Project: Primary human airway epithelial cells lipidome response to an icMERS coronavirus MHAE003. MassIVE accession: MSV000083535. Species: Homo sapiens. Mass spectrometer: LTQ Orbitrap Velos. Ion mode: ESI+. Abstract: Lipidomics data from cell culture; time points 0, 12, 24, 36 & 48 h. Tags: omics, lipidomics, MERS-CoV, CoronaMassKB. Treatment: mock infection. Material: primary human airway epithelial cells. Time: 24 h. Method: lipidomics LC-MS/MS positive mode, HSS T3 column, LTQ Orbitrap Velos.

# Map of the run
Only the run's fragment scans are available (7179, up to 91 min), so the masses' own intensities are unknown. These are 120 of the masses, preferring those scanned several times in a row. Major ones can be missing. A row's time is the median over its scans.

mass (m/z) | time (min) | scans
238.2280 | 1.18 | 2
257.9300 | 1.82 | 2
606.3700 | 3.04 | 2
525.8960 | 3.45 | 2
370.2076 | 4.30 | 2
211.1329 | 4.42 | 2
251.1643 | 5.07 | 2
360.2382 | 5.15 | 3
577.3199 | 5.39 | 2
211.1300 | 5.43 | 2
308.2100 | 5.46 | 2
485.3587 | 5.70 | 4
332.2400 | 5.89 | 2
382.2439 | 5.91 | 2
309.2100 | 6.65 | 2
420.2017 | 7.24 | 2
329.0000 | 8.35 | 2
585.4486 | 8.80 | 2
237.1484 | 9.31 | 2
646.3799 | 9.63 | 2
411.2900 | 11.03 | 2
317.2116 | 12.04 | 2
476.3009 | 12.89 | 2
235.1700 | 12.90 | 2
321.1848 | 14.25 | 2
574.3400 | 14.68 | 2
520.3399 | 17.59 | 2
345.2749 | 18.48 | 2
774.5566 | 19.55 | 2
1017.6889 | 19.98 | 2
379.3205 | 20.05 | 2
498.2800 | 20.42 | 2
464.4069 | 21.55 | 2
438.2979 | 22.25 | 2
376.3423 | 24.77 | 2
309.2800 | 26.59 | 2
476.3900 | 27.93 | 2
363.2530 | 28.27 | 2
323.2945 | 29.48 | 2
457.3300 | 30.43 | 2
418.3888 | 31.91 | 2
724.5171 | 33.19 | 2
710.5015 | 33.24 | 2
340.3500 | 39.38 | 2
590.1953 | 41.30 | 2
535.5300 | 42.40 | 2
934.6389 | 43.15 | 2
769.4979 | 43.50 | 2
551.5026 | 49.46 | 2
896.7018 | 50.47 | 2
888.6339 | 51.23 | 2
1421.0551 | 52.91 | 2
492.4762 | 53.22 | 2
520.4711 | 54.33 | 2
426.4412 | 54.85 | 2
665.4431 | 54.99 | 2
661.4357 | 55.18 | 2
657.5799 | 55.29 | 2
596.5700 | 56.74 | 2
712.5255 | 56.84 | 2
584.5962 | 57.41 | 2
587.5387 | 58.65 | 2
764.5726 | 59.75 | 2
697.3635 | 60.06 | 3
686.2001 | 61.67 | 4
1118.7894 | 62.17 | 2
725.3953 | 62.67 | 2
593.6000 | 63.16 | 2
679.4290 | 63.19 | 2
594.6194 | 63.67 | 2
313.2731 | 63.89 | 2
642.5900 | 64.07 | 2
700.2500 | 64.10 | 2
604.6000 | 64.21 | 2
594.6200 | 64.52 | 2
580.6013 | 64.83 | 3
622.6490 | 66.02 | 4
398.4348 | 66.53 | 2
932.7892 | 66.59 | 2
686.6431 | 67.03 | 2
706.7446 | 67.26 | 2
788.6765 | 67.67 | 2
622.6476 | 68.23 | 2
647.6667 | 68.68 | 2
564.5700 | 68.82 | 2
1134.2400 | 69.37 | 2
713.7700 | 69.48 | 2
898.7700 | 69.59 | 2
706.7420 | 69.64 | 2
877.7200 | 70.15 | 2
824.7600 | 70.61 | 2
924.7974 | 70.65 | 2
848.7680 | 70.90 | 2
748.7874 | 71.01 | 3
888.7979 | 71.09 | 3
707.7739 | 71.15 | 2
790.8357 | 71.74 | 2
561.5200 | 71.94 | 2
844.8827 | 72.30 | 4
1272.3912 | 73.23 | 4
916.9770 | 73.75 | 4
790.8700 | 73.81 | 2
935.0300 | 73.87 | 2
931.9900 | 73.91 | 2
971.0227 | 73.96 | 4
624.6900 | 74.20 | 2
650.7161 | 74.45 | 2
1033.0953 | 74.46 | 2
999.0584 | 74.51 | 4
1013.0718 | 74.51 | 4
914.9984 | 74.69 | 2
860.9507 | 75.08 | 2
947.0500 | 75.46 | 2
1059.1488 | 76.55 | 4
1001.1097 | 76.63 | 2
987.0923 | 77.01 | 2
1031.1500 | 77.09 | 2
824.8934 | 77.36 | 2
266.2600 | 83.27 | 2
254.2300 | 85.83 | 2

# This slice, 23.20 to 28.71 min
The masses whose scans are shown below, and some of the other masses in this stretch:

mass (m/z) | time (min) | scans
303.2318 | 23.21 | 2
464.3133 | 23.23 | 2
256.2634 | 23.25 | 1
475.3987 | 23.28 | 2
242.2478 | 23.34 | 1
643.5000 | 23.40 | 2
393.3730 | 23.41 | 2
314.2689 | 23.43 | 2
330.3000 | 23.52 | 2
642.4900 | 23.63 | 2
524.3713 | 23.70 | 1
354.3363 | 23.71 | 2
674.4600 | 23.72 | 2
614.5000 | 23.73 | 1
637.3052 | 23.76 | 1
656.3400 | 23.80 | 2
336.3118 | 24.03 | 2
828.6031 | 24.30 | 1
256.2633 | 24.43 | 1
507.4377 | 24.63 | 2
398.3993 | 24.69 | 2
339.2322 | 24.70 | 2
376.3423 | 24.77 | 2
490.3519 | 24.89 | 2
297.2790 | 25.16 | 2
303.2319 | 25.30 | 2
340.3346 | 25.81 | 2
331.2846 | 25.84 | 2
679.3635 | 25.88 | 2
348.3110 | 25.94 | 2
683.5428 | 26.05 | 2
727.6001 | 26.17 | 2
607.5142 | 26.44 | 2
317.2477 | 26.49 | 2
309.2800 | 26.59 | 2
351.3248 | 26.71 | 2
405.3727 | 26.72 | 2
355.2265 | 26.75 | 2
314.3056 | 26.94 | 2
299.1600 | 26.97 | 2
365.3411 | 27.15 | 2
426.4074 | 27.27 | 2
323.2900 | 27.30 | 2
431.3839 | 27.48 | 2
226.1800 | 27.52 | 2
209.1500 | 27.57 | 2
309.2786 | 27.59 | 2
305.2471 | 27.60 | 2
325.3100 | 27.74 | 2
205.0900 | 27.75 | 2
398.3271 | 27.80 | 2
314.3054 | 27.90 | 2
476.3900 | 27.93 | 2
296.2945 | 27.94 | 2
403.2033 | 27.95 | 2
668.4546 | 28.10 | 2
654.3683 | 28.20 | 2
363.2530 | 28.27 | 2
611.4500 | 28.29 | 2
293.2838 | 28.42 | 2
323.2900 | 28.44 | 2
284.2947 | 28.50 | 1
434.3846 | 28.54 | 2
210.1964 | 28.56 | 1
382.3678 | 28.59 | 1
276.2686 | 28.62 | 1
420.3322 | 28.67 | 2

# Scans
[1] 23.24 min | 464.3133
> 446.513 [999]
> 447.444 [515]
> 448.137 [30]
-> Ion formula C23H47NO6P+; adduct and structure open. A better scan would help confirm this. Much of the strong signal is not assigned to this ion.

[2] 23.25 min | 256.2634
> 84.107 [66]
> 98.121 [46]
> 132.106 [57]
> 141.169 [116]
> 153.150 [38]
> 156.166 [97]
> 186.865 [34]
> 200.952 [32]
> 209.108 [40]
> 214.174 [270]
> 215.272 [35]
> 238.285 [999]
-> Ion formula C16H34NO+; adduct and structure open. A better scan would help confirm this. Much of the strong signal is not assigned to this ion.

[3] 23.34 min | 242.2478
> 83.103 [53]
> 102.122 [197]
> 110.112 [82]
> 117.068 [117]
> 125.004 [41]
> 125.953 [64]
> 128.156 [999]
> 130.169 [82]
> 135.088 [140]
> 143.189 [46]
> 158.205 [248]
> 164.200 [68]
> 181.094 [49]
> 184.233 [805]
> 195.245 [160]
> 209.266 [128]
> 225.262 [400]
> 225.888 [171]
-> Tentative composition C15H32NO+. Much of the strong signal is not assigned to this ion.

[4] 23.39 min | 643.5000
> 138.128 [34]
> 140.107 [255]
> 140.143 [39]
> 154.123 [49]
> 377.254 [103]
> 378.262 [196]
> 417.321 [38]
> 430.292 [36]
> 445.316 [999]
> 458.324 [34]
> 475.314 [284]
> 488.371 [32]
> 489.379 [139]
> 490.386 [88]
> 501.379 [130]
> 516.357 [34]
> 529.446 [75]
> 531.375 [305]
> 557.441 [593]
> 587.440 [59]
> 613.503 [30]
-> Likely inorganic or metal-containing ion. A better scan would help confirm this. (p = 0.78)

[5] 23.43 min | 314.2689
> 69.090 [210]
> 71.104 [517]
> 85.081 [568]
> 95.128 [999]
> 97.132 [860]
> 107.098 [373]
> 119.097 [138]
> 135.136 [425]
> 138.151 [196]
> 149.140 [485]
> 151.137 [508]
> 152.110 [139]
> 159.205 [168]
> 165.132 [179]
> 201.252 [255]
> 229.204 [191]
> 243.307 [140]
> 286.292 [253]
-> Tentative composition C18H36NO3+. Much of the strong signal is not assigned to this ion.

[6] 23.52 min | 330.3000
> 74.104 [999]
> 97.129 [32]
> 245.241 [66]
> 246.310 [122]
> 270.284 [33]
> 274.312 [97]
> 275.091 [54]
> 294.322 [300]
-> Tentative composition C19H40NO3+. Much of the strong signal is not assigned to this ion.

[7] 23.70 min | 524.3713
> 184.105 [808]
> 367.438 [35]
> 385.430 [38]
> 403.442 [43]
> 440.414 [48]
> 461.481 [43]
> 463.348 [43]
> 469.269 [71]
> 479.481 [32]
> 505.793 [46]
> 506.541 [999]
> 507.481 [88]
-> Tentative composition C26H55NO7P+. A better scan would help confirm this. Much of the strong signal is not assigned to this ion.

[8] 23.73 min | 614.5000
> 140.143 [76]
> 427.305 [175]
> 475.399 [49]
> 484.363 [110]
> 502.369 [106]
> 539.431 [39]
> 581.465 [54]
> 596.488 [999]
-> Losses from the precursor: H2O to 596.488. Ranked ion formulas (unconfirmed): C35H68NO7+ 0.87. The first would be C35H67NO7 as [M+H]+. Assuming C35H68NO7+: peaks explained: 596.488 C35H66NO6+, 484.363 C27H50NO6+, 475.399 C27H55O6+, 427.305 C24H43O6+, 140.143 C9H18N+. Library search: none.

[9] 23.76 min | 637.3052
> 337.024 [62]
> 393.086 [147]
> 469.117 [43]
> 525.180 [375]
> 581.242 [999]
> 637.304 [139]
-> Tentative composition C33H51O8P2+. Another ion of the same compound would help confirm this. (p = 0.61).
Peak assignments:
- 637.304 C33H51O8P2+ precursor
- 581.242 C29H43O8P2+ loss of C4H8
- 525.180 C25H35O8P2+
- 469.117 C21H27O8P2+
- 393.086 C15H23O8P2+
- 337.024 C11H15O8P2+

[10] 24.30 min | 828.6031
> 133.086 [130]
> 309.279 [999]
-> Likely formula C42H82O14 ([M+NH4]+, ion C42H86NO14+). (p = 0.97).
Possible structures for C42H82O14 [M+NH4]+ (probability):
- CCCCCCCCC=CCCCCCCCC(=O)OCCOCCOCCOCCOCCOCCOCCOCCOCCOCCOCCOCCO (49%)
- CCCCCCCCC=CCCCCCCCC(=O)C(O)COCCOCCOCCOCCOCCOCCOCCOCCOCCOCCOCCO (13%)
- something else (38%)
Peak assignments:
- 309.279 C20H37O2+
- 133.086 C6H13O3+

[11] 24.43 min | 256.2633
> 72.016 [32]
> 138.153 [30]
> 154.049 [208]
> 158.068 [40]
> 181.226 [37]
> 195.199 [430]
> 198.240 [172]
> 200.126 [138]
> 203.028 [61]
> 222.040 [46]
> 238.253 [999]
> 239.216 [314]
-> Ion formula C16H34NO+; adduct and structure open. (p = 0.95).
Peak assignments:
- 238.253 C16H32N+ loss of H2O

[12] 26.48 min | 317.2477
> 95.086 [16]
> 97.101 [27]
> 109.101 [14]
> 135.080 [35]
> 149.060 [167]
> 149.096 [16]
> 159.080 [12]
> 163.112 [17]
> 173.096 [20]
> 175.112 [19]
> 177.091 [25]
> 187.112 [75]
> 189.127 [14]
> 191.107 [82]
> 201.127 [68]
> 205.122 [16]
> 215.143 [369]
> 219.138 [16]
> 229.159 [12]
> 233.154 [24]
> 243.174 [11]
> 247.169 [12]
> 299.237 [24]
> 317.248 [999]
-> Likely formula C21H32O2 ([M+H]+, ion C21H33O2+). (p = 0.81).
Peak assignments:
- 317.248 C21H33O2+ precursor
- 299.237 C21H31O+ loss of H2O
- 233.154 C15H21O2+ loss of C6H12
- 219.138 C14H19O2+ loss of C7H14
- 215.143 C15H19O+
- 205.122 C13H17O2+
- 201.127 C14H17O+
- 191.107 C12H15O2+
- 187.112 C13H15O+
- 177.091 C11H13O2+
- 175.112 C12H15O+
- 173.096 C12H13O+
- 163.112 C11H15O+
- 149.096 C10H13O+
- 149.060 C9H9O2+
- 135.080 C9H11O+
- 97.101 C7H13+
- 95.086 C7H11+

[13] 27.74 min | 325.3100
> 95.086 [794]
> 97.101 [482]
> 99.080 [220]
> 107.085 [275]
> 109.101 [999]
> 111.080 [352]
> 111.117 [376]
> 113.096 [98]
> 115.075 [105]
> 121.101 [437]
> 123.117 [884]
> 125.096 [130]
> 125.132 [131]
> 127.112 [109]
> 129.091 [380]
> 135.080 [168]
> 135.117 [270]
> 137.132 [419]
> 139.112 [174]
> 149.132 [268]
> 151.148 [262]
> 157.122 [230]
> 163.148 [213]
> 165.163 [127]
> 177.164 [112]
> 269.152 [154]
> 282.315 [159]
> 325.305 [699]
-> Likely formula C21H40O2 ([M+H]+, ion C21H41O2+). (p = 0.91).
Peak assignments:
- 177.164 C13H21+
- 165.163 C12H21+
- 163.148 C12H19+
- 157.122 C9H17O2+
- 151.148 C11H19+
- 149.132 C11H17+
- 139.112 C9H15O+
- 137.132 C10H17+
- 135.117 C10H15+
- 129.091 C7H13O2+
- 127.112 C8H15O+
- 125.132 C9H17+
- 125.096 C8H13O+
- 123.117 C9H15+
- 121.101 C9H13+
- 115.075 C6H11O2+
- 113.096 C7H13O+
- 111.117 C8H15+
- 111.080 C7H11O+
- 109.101 C8H13+
- 107.085 C8H11+
- 99.080 C6H11O+
- 97.101 C7H13+
- 95.086 C7H11+

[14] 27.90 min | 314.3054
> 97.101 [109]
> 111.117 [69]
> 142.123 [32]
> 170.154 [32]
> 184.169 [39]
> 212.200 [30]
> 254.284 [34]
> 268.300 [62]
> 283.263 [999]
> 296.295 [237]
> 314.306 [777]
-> Likely formula C19H39NO2 ([M+H]+, ion C19H40NO2+). (p = 0.97).
Peak assignments:
- 314.306 C19H40NO2+ precursor
- 296.295 C19H38NO+ loss of H2O
- 283.263 C18H35O2+ loss of CH5N
- 268.300 C18H38N+ loss of CH2O2
- 111.117 C8H15+
- 97.101 C7H13+

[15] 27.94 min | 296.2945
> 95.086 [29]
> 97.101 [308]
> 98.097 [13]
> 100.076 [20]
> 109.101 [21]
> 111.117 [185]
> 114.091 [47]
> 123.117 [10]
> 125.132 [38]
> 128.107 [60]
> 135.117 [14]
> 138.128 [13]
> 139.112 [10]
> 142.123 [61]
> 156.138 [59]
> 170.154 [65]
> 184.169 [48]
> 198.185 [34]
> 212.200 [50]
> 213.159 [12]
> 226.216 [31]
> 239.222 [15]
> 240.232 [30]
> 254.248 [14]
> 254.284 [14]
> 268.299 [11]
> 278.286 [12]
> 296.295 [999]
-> Appears at about the same time as scan 14, and together they fit one molecule, C19H39NO2, as [M+H]+ there and [M+H-H2O]+ here. So this ion is probably C19H38NO+.
Peak assignments:
- 296.295 C19H38NO+ precursor
- 278.286 C19H36N+ loss of H2O
- 254.284 C17H36N+ loss of C2H2O
- 254.248 C16H32NO+ loss of C3H6
- 240.232 C15H30NO+ loss of C4H8
- 226.216 C14H28NO+ loss of C5H10
- 212.200 C13H26NO+ loss of C6H12
- 198.185 C12H24NO+ loss of C7H14
- 184.169 C11H22NO+
- 170.154 C10H20NO+
- 156.138 C9H18NO+
- 142.123 C8H16NO+
- 138.128 C9H16N+
- 135.117 C10H15+
- 128.107 C7H14NO+
- 125.132 C9H17+
- 114.091 C6H12NO+
- 111.117 C8H15+
- 109.101 C8H13+
- 100.076 C5H10NO+
- 98.097 C6H12N+
- 97.101 C7H13+
- 95.086 C7H11+

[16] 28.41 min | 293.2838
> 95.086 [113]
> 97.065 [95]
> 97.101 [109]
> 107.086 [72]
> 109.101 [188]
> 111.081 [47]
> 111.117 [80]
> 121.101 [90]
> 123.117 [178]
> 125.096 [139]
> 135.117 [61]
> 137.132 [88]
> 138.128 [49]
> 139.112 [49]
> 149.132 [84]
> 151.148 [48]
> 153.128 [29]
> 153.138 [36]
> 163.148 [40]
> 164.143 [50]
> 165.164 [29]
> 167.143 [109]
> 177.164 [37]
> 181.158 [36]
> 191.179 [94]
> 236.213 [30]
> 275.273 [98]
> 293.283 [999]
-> Ion formula C20H37O+; adduct and structure open. (p = 1.00).
Peak assignments:
- 293.283 C20H37O+ precursor
- 275.273 C20H35+ loss of H2O
- 191.179 C14H23+
- 181.158 C12H21O+
- 177.164 C13H21+
- 167.143 C11H19O+
- 165.164 C12H21+
- 163.148 C12H19+
- 153.128 C10H17O+
- 151.148 C11H19+
- 149.132 C11H17+
- 139.112 C9H15O+
- 137.132 C10H17+
- 135.117 C10H15+
- 125.096 C8H13O+
- 123.117 C9H15+
- 121.101 C9H13+
- 111.117 C8H15+
- 111.081 C7H11O+
- 109.101 C8H13+
- 107.086 C8H11+
- 97.101 C7H13+
- 97.065 C6H9O+
- 95.086 C7H11+

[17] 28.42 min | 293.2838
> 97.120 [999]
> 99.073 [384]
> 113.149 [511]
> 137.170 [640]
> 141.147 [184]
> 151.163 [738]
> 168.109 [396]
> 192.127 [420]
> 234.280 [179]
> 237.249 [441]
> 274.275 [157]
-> Ion formula C20H37O+; adduct and structure open. A better scan would help confirm this. Much of the strong signal is not assigned to this ion.

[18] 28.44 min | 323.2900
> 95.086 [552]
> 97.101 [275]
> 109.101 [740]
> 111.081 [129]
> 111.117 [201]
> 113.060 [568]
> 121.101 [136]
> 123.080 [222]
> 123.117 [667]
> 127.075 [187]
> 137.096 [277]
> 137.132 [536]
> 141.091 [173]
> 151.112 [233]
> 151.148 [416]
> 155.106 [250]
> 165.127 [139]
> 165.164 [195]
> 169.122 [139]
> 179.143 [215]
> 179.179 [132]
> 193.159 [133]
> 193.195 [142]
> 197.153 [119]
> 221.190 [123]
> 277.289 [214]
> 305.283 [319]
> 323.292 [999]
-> Low-mass fragments fit 123.117 C9H15+, 121.101 C9H13+, 111.117 C8H15+, 109.101 C8H13+, 97.101 C7H13+, 95.086 C7H11+. No confident formula. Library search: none.

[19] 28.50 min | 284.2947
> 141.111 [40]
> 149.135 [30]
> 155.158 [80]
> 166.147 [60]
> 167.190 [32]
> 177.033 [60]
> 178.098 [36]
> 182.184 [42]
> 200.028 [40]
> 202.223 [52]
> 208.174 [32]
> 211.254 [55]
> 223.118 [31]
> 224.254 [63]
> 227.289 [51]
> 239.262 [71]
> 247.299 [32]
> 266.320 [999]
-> Tentative composition C18H38NO+.

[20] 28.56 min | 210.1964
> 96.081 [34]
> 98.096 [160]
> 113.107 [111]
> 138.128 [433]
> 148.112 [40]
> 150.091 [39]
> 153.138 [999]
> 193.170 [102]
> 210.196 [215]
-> Likely formula C12H23N3 ([M+H]+, ion C12H24N3+). (p = 0.85).
Peak assignments:
- 210.196 C12H24N3+ precursor
- 193.170 C12H21N2+ loss of NH3
- 153.138 C9H17N2+ loss of C3H7N
- 138.128 C9H16N+ loss of C3H8N2
- 113.107 C6H13N2+ loss of C6H11N
- 98.096 C6H12N+

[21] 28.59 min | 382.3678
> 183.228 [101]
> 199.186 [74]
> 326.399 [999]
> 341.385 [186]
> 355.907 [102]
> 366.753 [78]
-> Tentative composition C24H48NO2+. Much of the strong signal is not assigned to this ion.

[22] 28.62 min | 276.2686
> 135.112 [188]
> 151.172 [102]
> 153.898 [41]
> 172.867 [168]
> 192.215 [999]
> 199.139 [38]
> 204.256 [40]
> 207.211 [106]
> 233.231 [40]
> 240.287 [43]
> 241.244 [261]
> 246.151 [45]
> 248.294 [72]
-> Tentative composition C19H34N+. A better scan would help confirm this. Much of the strong signal is not assigned to this ion.

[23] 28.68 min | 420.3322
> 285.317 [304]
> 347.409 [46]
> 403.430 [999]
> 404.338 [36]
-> Tentative composition C22H46NO6+. A better scan would help confirm this.

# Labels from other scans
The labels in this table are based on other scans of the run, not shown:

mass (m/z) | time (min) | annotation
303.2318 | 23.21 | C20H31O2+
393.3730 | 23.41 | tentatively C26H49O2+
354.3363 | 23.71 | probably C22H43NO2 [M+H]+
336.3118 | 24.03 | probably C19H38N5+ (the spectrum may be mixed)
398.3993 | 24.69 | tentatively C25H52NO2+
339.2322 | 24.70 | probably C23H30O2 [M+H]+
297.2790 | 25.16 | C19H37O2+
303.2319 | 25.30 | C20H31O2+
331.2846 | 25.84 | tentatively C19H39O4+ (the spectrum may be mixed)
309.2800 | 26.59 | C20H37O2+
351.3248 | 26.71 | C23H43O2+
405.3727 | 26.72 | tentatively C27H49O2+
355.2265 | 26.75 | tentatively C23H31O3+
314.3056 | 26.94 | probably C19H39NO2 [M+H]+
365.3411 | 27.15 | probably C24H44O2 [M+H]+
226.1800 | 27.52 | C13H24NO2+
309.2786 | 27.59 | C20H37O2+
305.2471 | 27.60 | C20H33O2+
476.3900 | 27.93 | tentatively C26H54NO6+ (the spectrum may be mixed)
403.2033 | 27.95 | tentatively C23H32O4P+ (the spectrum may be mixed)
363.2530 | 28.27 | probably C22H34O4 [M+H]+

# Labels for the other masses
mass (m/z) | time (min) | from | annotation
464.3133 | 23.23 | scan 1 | probably C23H47NO6P+ (the spectrum may be mixed)
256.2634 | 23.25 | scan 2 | probably C16H34NO+ (the spectrum may be mixed)
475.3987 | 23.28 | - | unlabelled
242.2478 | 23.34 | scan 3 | tentatively C15H32NO+ (the spectrum may be mixed)
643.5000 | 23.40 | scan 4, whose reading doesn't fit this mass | unlabelled
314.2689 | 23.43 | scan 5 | tentatively C18H36NO3+ (the spectrum may be mixed)
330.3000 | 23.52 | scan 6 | tentatively C19H40NO3+ (the spectrum may be mixed)
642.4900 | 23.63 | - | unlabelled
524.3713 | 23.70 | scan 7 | tentatively C26H55NO7P+ (the spectrum may be mixed)
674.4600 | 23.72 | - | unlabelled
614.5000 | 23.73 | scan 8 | unlabelled
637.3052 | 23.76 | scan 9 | tentatively C33H51O8P2+
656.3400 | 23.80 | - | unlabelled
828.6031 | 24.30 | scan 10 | probably C42H82O14 [M+NH4]+
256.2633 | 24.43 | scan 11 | C16H34NO+
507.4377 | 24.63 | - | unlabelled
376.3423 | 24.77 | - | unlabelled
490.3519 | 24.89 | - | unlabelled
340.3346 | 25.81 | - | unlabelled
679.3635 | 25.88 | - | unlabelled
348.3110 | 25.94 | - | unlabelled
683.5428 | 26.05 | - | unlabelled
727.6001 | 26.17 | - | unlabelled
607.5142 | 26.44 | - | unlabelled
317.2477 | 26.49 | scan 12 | probably C21H32O2 [M+H]+
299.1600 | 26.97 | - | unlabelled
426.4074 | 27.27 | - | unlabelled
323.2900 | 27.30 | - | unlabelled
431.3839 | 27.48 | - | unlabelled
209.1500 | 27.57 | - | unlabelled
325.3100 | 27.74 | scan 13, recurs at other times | probably C21H40O2 [M+H]+ (perhaps background, or a peak's tail)
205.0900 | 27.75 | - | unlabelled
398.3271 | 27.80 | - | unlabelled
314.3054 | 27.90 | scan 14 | probably C19H39NO2 [M+H]+
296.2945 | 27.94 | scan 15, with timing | probably [M+H-H2O]+ of the molecule that gives 314.3054 (C19H39NO2)
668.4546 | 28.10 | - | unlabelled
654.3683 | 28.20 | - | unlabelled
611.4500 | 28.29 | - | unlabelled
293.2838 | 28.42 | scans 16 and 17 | C20H37O+
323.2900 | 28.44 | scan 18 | unlabelled
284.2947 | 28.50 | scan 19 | tentatively C18H38NO+
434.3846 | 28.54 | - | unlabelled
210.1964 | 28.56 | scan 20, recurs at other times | probably C12H23N3 [M+H]+ (perhaps background, or a peak's tail)
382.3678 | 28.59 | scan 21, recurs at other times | tentatively C24H48NO2+ (the spectrum may be mixed) (perhaps background, or a peak's tail)
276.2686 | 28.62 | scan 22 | tentatively C19H34N+ (the spectrum may be mixed)
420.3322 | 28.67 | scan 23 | tentatively C22H46NO6+

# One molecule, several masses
- At 27.90 min, 2 masses probably come from one molecule, C19H39NO2: 314.3054 [M+H]+ and 296.2945 [M+H-H2O]+.